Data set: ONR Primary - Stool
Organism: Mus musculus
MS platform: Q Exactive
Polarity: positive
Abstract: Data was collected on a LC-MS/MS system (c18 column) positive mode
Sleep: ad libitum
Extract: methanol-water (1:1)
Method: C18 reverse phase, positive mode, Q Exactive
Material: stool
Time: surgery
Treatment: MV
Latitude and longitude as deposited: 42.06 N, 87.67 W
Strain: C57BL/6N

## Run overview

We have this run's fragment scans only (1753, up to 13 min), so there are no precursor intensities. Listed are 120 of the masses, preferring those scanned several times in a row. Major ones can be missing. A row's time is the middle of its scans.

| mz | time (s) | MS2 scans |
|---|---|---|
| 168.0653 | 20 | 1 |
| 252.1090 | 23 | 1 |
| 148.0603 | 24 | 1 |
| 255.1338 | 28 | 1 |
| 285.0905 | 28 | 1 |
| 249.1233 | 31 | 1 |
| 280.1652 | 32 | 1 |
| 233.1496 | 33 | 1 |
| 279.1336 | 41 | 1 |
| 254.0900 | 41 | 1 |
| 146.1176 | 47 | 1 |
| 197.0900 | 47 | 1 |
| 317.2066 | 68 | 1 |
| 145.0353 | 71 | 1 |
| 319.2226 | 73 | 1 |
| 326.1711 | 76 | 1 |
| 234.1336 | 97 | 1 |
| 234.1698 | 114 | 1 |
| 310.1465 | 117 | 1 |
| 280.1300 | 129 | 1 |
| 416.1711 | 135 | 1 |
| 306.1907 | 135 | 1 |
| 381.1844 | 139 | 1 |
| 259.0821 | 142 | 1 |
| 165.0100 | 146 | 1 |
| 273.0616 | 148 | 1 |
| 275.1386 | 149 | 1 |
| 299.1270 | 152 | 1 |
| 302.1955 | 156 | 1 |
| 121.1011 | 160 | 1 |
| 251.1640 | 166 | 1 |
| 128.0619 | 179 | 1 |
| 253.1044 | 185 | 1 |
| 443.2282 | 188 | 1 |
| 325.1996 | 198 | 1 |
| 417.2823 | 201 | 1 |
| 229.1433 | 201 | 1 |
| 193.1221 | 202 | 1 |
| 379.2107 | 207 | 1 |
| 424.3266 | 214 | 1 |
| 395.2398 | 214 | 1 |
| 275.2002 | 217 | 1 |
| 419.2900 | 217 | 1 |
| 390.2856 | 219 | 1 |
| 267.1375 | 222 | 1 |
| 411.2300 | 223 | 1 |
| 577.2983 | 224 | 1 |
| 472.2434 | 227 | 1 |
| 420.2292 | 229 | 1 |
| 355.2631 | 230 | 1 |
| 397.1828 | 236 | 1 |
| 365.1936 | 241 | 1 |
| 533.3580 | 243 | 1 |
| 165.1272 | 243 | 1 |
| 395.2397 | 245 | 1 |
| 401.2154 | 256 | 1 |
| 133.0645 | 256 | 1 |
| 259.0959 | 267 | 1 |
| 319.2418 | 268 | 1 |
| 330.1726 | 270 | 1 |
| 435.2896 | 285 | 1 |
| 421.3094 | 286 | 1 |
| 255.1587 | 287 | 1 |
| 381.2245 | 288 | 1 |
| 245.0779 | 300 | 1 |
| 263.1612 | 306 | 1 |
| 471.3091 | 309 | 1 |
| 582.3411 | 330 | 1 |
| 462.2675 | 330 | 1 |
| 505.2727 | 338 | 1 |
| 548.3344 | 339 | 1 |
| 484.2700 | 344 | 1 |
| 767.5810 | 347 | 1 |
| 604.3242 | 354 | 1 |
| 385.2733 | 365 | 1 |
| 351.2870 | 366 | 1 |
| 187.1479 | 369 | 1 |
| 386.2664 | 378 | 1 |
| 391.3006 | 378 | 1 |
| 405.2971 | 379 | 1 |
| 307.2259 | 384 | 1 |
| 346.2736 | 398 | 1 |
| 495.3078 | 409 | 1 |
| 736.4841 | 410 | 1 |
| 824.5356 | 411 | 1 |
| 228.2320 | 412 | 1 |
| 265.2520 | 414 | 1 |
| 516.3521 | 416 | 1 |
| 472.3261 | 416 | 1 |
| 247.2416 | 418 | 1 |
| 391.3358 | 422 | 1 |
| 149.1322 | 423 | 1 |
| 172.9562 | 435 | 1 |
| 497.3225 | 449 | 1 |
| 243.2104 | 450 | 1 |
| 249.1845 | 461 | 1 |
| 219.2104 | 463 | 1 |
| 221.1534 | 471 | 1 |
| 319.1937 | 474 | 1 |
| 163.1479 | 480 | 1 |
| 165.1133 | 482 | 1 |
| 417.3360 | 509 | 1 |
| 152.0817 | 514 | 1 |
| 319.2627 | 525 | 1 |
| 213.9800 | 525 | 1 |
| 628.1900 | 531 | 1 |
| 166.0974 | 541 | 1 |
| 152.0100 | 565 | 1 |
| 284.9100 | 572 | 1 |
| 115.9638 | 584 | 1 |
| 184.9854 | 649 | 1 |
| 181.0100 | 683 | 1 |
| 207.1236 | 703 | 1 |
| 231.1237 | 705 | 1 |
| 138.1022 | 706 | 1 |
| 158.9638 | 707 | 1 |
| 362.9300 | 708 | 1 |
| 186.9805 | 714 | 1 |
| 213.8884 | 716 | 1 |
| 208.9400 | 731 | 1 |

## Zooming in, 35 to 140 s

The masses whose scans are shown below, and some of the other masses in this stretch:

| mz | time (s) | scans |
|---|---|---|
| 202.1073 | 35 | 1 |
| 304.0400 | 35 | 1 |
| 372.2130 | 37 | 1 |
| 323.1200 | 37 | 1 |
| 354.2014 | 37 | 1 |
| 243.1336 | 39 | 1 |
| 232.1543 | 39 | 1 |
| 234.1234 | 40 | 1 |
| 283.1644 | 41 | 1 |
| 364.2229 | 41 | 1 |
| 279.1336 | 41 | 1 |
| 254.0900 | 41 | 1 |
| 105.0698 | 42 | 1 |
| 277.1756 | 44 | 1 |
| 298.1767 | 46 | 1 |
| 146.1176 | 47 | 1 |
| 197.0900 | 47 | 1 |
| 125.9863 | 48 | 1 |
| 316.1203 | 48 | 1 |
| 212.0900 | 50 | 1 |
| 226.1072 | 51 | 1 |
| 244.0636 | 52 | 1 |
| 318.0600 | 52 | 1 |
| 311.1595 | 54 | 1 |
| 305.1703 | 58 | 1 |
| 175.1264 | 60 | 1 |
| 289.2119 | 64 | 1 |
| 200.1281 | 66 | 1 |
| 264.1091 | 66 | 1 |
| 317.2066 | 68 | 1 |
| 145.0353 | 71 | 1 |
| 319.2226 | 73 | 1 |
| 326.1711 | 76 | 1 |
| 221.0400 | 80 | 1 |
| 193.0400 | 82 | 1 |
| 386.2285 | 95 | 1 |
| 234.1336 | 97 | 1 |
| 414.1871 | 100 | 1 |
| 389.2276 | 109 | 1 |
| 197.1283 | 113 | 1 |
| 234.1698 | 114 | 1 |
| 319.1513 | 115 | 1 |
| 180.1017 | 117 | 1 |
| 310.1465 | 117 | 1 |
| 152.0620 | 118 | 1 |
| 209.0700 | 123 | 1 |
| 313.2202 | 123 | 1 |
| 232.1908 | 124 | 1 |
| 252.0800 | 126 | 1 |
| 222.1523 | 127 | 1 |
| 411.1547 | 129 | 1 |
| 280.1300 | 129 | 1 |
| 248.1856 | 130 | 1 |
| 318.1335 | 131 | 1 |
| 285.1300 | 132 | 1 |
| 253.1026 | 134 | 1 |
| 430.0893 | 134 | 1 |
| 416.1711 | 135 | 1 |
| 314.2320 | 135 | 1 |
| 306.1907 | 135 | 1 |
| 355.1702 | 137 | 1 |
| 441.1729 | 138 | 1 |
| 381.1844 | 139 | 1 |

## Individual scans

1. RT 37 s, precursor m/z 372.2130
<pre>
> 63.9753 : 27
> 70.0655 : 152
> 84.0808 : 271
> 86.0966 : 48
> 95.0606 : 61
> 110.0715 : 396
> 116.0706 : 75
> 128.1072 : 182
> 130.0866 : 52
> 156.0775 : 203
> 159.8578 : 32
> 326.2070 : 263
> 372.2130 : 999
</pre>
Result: The ion is C17H30N3O6+. Likely class: Carboxylic acids and derivatives.
Peak formulas, by exact mass:
  m/z 70.0655 C4H8N+
  m/z 84.0808 C5H10N+
  m/z 86.0966 C5H12N+
  m/z 95.0606 C5H7N2+
  m/z 110.0715 C5H8N3+
  m/z 116.0706 C5H10NO2+
  m/z 128.1072 C7H14NO+
  m/z 130.0866 C6H12NO2+
  m/z 156.0775 C6H10N3O2+
  m/z 326.2070 C16H28N3O4+ loss of CH2O2
  m/z 372.2130 C17H30N3O6+ (precursor)

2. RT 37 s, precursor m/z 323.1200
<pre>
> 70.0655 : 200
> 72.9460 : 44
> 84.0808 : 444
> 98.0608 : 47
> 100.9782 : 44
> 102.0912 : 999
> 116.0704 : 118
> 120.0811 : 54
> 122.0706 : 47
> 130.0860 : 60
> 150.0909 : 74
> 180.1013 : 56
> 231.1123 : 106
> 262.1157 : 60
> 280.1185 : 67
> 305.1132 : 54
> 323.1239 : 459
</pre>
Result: Low-mass fragments fit 150.0909 C9H12NO+, 130.0860 C6H12NO2+, 120.0811 C8H10N+, 116.0704 C5H10NO2+, 102.0912 C5H12NO+, 84.0808 C5H10N+, 70.0655 C4H8N+. Formula candidates: C13H20N2NaO6+, score 0.14; C10H19N4O8+, score 0.09. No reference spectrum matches.

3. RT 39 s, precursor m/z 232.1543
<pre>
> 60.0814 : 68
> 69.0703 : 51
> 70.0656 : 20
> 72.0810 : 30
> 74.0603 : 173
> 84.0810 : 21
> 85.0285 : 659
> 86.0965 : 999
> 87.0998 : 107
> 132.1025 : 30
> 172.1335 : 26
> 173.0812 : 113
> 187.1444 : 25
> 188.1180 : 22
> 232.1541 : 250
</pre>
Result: [M+H]+ of CAR 4:0, C11H21NO4 (rule-based lipid annotation).
Peak formulas, by exact mass:
  m/z 60.0814 C3H10N+ loss of C8H12O4
  m/z 69.0703 C5H9+ loss of C6H13NO4
  m/z 74.0603 C3H8NO+ loss of C8H14O3
  m/z 85.0285 C4H5O2+ loss of C7H17NO2
  m/z 86.0965 C5H12N+ loss of C6H10O4
  m/z 173.0812 C8H13O4+ loss of C3H9N
  m/z 232.1541 C11H22NO4+ (precursor)

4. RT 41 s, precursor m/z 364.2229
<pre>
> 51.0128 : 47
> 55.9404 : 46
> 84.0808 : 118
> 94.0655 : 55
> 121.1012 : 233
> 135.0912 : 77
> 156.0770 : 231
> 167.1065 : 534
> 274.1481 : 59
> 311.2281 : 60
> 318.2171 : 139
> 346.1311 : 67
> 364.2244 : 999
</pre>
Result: Tentative composition C19H30N3O4+.
Peak formulas, by exact mass:
  m/z 84.0808 C5H10N+
  m/z 94.0655 C6H8N+
  m/z 121.1012 C9H13+
  m/z 135.0912 C8H11N2+
  m/z 156.0770 C6H10N3O2+
  m/z 167.1065 C10H15O2+ loss of C9H15N3O2
  m/z 318.2171 C18H28N3O2+ loss of CH2O2
  m/z 364.2244 C19H30N3O4+ (precursor)

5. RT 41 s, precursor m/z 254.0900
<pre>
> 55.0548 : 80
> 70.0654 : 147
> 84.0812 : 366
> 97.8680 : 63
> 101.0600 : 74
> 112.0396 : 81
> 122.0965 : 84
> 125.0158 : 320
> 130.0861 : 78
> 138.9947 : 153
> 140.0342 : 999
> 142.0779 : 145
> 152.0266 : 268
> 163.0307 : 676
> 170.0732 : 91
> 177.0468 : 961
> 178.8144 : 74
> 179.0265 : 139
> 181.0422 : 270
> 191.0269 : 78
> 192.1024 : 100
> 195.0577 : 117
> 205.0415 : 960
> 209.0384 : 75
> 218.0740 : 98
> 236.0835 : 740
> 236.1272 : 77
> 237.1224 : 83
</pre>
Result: Low-mass fragments fit 130.0861 C6H12NO2+, 122.0965 C8H12N+, 112.0396 C5H6NO2+, 101.0600 C5H9O2+, 84.0812 C5H10N+, 70.0654 C4H8N+, 55.0548 C4H7+. No confident formula. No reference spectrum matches.

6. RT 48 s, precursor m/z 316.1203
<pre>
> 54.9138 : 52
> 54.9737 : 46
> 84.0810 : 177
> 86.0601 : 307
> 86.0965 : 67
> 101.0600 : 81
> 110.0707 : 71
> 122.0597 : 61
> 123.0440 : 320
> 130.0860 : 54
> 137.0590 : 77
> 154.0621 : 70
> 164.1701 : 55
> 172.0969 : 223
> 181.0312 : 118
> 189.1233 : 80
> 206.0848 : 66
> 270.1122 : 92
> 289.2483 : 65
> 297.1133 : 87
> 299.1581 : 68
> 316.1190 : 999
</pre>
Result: Low-mass fragments fit 172.0969 C8H14NO3+, 130.0860 C6H12NO2+, 123.0440 C7H7O2+, 122.0597 C7H8NO+, 110.0707 C5H8N3+, 101.0600 C5H9O2+, 86.0965 C5H12N+, 86.0601 C4H8NO+, 84.0810 C5H10N+. Formula candidates: C14H22NO5S+, score 0.38. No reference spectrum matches.

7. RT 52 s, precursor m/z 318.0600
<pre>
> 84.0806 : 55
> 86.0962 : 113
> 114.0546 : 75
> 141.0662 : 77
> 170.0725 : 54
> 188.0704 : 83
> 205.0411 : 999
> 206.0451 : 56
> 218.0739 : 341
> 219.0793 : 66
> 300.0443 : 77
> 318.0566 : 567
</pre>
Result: Low-mass fragments fit 141.0662 C6H9N2O2+, 114.0546 C5H8NO2+, 86.0962 C5H12N+, 84.0806 C5H10N+. No confident formula. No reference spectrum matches.

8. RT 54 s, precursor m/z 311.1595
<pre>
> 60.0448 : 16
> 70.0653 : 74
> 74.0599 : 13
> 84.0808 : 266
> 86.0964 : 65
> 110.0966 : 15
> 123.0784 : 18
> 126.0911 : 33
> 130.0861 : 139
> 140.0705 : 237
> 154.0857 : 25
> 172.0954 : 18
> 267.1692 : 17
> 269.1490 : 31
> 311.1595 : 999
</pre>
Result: Tentative composition C15H23N2O5+.
Peak formulas, by exact mass:
  m/z 60.0448 C2H6NO+
  m/z 70.0653 C4H8N+
  m/z 74.0599 C3H8NO+
  m/z 84.0808 C5H10N+
  m/z 86.0964 C5H12N+
  m/z 110.0966 C7H12N+
  m/z 126.0911 C7H12NO+ loss of C8H11NO4
  m/z 130.0861 C6H12NO2+ loss of C9H11NO3
  m/z 140.0705 C7H10NO2+ loss of C8H13NO3
  m/z 154.0857 C8H12NO2+ loss of C7H11NO3
  m/z 267.1692 C14H23N2O3+ loss of CO2
  m/z 269.1490 C13H21N2O4+ loss of C2H2O
  m/z 311.1595 C15H23N2O5+ (precursor)

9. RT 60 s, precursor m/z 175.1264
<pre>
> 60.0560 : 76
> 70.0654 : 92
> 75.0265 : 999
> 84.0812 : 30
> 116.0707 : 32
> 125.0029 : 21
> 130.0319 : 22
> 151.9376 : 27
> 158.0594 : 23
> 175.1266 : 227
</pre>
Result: Ion C8H19N2S+, likely [M+H]+ of C8H18N2S; structure open.
Peak formulas, by exact mass:
  m/z 70.0654 C4H8N+ loss of C4H11NS
  m/z 75.0265 C3H7S+ loss of C5H12N2
  m/z 175.1266 C8H19N2S+ (precursor)

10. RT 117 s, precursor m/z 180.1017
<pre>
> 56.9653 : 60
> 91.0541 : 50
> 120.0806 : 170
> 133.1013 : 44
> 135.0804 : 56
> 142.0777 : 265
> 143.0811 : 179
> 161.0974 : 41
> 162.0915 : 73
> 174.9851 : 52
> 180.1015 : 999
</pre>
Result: Ion C10H14NO2+, likely [M+H]+ of C10H13NO2; structure open.

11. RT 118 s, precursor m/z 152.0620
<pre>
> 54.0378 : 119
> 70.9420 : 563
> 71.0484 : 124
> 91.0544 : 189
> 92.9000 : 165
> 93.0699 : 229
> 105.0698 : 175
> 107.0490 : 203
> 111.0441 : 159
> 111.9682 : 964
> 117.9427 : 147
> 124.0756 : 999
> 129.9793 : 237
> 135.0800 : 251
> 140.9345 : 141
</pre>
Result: No confident formula. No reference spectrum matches.

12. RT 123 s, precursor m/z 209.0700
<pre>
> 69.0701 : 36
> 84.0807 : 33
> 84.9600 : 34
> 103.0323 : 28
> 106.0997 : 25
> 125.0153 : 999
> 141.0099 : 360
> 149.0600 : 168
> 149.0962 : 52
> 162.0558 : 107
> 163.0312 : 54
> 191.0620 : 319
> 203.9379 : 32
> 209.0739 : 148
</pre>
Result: Likely calcium adduct ion: CaC7H16NO2Na+.

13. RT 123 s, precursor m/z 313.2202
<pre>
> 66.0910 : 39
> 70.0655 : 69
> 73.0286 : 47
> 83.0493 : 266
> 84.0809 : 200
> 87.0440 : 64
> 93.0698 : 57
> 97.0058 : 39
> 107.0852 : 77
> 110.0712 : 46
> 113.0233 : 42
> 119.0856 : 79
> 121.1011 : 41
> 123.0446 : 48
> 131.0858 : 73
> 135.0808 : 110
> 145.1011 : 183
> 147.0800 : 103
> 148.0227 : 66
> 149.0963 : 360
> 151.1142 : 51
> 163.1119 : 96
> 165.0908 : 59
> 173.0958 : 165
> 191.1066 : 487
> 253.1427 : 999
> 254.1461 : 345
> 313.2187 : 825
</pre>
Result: Ion C17H30NO4+, likely [M]+ of C17H30NO4; structure open. The selected precursor is its M+1 isotope peak.

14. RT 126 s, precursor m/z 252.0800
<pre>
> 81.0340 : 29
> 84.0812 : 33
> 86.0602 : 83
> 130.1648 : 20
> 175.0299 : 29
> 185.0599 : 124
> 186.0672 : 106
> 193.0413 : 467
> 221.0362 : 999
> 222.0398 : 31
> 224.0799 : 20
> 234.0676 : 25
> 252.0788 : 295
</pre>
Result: Tentative composition C13H15ClNO2+.
Peak formulas, by exact mass:
  m/z 86.0602 C4H8NO+ loss of C9H7ClO
  m/z 185.0599 C9H12ClNO+•
  m/z 186.0672 C9H13ClNO+ loss of C4H2O
  m/z 193.0413 C11H10ClO+ loss of C2H5NO
  m/z 221.0362 C12H10ClO2+ loss of CH5N
  m/z 252.0788 C13H15ClNO2+ (precursor)

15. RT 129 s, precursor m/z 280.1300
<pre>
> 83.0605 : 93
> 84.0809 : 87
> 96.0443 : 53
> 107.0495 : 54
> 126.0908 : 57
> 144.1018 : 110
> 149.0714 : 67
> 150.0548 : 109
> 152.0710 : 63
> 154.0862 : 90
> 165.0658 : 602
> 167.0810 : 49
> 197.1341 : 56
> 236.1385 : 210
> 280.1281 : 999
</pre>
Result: Low-mass fragments fit 154.0862 C8H12NO2+, 152.0710 C8H10NO2+, 144.1018 C7H14NO2+, 107.0495 C7H7O+, 96.0443 C5H6NO+, 84.0809 C5H10N+, 83.0605 C4H7N2+. No confident formula. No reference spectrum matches.

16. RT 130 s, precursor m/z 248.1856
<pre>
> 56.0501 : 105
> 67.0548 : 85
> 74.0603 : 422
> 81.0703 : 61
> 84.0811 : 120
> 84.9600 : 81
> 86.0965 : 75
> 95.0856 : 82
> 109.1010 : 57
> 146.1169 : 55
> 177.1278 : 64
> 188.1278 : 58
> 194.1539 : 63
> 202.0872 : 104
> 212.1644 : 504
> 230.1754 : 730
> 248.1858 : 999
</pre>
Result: Ion C12H26NO4+, likely [M+H]+ of C12H25NO4; structure open.
Peak formulas, by exact mass:
  m/z 56.0501 C3H6N+ loss of C9H20O4
  m/z 67.0548 C5H7+
  m/z 74.0603 C3H8NO+ loss of C9H18O3
  m/z 81.0703 C6H9+
  m/z 84.0811 C5H10N+ loss of C7H16O4
  m/z 86.0965 C5H12N+ loss of C7H14O4
  m/z 95.0856 C7H11+
  m/z 109.1010 C8H13+
  m/z 146.1169 C7H16NO2+ loss of C5H10O2
  m/z 177.1278 C12H17O+
  m/z 188.1278 C9H18NO3+ loss of C3H8O
  m/z 194.1539 C12H20NO+ loss of 3 H2O
  m/z 212.1644 C12H22NO2+ loss of 2 H2O
  m/z 230.1754 C12H24NO3+ loss of H2O
  m/z 248.1858 C12H26NO4+ (precursor)

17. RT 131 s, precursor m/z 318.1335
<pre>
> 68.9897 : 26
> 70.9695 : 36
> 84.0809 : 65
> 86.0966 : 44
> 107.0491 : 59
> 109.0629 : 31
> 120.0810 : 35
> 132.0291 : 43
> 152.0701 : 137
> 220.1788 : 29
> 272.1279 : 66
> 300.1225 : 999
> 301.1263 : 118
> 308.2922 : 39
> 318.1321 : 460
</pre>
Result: Ion C17H20NO5+, likely [M+H]+ of C17H19NO5; structure open.
Peak formulas, by exact mass:
  m/z 84.0809 C5H10N+
  m/z 86.0966 C5H12N+
  m/z 107.0491 C7H7O+
  m/z 132.0291 C4H6NO4+ loss of C13H14O
  m/z 152.0701 C8H10NO2+ loss of C9H10O3
  m/z 272.1279 C16H18NO3+ loss of CH2O2
  m/z 300.1225 C17H18NO4+ loss of H2O
  m/z 318.1321 C17H20NO5+ (precursor)

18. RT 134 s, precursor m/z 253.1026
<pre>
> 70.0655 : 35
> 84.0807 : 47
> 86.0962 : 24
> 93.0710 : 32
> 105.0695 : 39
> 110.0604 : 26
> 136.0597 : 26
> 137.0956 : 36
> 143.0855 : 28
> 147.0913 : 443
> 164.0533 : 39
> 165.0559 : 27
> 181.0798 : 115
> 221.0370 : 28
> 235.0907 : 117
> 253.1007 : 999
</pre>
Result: Low-mass fragments fit 143.0855 C11H11+, 110.0604 C6H8NO+, 70.0655 C4H8N+. No confident formula. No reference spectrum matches.

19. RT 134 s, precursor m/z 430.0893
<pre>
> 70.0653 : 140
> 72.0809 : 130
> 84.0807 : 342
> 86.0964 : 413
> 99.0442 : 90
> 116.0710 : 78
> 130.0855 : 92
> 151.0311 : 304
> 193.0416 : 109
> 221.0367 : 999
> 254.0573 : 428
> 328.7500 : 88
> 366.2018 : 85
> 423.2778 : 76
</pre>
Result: Losses from the precursor: C6H8O6 to 254.0573. Low-mass fragments fit 116.0710 C5H10NO2+, 99.0442 C5H7O2+, 86.0964 C5H12N+, 84.0807 C5H10N+, 72.0809 C4H10N+, 70.0653 C4H8N+. Formula candidates: C17H21NO10P+, score 0.28; C18H21ClNO9+, score 0.21. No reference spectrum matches.

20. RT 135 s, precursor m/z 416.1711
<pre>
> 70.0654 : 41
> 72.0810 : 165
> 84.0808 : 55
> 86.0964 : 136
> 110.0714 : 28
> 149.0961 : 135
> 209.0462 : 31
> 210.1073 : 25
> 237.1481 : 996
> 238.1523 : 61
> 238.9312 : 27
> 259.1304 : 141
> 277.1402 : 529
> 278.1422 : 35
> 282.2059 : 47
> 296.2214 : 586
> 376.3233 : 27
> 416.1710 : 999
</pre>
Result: Low-mass fragments fit 149.0961 C10H13O+, 86.0964 C5H12N+, 84.0808 C5H10N+, 72.0810 C4H10N+. No confident formula. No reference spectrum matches.

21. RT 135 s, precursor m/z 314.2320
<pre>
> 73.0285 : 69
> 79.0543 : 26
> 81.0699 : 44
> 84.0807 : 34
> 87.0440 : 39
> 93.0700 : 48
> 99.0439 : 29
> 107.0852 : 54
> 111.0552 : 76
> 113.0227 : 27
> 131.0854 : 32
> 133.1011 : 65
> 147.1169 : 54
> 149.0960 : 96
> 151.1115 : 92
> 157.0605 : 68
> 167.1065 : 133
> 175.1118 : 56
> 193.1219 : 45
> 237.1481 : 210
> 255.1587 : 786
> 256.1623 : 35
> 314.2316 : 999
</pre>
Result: Ion C17H32NO4+, likely [M]+ of C17H32NO4; structure open.
Peak formulas, by exact mass:
  m/z 73.0285 C3H5O2+
  m/z 81.0699 C6H9+
  m/z 84.0807 C5H10N+
  m/z 87.0440 C4H7O2+
  m/z 93.0700 C7H9+
  m/z 107.0852 C8H11+
  m/z 131.0854 C10H11+
  m/z 133.1011 C10H13+
  m/z 147.1169 C11H15+
  m/z 149.0960 C10H13O+
  m/z 151.1115 C10H15O+ loss of C7H17NO3
  m/z 167.1065 C10H15O2+ loss of C7H17NO2
  m/z 237.1481 C14H21O3+
  m/z 255.1587 C14H23O4+ loss of C3H9N
  m/z 314.2316 C17H32NO4+ (precursor)

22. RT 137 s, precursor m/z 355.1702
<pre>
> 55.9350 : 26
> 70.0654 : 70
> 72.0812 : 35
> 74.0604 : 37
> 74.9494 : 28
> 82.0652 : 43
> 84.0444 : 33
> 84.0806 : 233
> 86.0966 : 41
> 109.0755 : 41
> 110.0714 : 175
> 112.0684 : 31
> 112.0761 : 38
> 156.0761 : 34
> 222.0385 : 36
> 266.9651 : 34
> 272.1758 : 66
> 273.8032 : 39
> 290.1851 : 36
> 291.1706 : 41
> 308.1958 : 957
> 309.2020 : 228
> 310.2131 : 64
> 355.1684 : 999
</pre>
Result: Low-mass fragments fit 110.0714 C5H8N3+, 84.0806 C5H10N+, 70.0654 C4H8N+. No confident formula. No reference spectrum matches.

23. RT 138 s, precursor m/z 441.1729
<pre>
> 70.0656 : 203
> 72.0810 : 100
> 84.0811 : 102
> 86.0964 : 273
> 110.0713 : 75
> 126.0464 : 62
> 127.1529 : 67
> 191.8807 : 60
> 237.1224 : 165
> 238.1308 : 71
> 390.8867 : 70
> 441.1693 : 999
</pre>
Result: Low-mass fragments fit 110.0713 C5H8N3+, 86.0964 C5H12N+, 84.0811 C5H10N+, 72.0810 C4H10N+, 70.0656 C4H8N+. No confident formula. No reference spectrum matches.

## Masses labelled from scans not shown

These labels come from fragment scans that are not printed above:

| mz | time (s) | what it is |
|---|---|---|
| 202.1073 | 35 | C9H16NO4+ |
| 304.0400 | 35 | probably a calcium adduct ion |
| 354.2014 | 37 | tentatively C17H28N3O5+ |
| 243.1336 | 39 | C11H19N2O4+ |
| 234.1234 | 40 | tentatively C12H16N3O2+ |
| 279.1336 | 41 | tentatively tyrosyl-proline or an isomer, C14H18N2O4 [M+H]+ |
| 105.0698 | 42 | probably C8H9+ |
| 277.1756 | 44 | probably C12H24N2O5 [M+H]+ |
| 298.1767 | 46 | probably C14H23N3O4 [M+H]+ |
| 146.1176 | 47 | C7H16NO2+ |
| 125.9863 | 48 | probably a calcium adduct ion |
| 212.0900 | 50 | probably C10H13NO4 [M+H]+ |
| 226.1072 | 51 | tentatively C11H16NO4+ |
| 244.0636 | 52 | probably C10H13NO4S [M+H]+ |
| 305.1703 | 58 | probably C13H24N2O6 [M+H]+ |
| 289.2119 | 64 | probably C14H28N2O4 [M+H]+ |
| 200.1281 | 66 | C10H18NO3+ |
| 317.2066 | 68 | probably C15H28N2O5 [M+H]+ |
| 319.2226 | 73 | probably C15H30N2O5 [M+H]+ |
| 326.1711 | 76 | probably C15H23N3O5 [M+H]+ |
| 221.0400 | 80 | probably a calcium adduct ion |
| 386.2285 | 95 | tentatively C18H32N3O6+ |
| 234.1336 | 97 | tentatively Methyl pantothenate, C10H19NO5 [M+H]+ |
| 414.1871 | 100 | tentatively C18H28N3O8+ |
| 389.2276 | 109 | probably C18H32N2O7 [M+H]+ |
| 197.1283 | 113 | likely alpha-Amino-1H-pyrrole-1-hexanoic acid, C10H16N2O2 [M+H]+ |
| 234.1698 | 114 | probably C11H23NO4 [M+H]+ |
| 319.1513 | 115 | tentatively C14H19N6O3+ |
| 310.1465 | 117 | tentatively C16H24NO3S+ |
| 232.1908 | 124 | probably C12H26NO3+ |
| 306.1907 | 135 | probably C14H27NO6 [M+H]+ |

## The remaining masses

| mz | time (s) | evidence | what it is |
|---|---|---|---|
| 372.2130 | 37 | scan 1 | C17H30N3O6+ |
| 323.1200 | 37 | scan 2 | unknown |
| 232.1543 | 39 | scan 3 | CAR 4:0, C11H21NO4 [M+H]+ |
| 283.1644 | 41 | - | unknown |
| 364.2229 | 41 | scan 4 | tentatively C19H30N3O4+ |
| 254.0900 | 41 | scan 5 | unknown |
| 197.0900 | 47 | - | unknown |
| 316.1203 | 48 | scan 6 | unknown |
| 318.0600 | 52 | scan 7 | unknown |
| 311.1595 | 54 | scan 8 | tentatively C15H23N2O5+ |
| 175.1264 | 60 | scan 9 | probably C8H18N2S [M+H]+ |
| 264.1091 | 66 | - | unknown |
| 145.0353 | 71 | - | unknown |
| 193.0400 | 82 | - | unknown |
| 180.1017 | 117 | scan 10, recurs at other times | probably C10H13NO2 [M+H]+ (perhaps background, or a peak's tail) |
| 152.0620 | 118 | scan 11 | unknown |
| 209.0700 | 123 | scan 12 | probably a calcium adduct ion |
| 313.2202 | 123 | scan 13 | perhaps an isotope peak of C17H30NO4+ |
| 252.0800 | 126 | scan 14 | tentatively C13H15ClNO2+ |
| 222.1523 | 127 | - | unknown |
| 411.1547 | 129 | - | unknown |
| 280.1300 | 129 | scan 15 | unknown |
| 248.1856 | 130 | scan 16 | probably C12H25NO4 [M+H]+ |
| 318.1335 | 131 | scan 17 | probably C17H19NO5 [M+H]+ |
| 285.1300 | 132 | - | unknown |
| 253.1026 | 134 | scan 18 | unknown |
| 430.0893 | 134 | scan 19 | unknown |
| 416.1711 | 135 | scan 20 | unknown |
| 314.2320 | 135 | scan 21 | probably C17H32NO4 [M]+ |
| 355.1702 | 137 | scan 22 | unknown |
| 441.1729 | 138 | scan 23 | unknown |
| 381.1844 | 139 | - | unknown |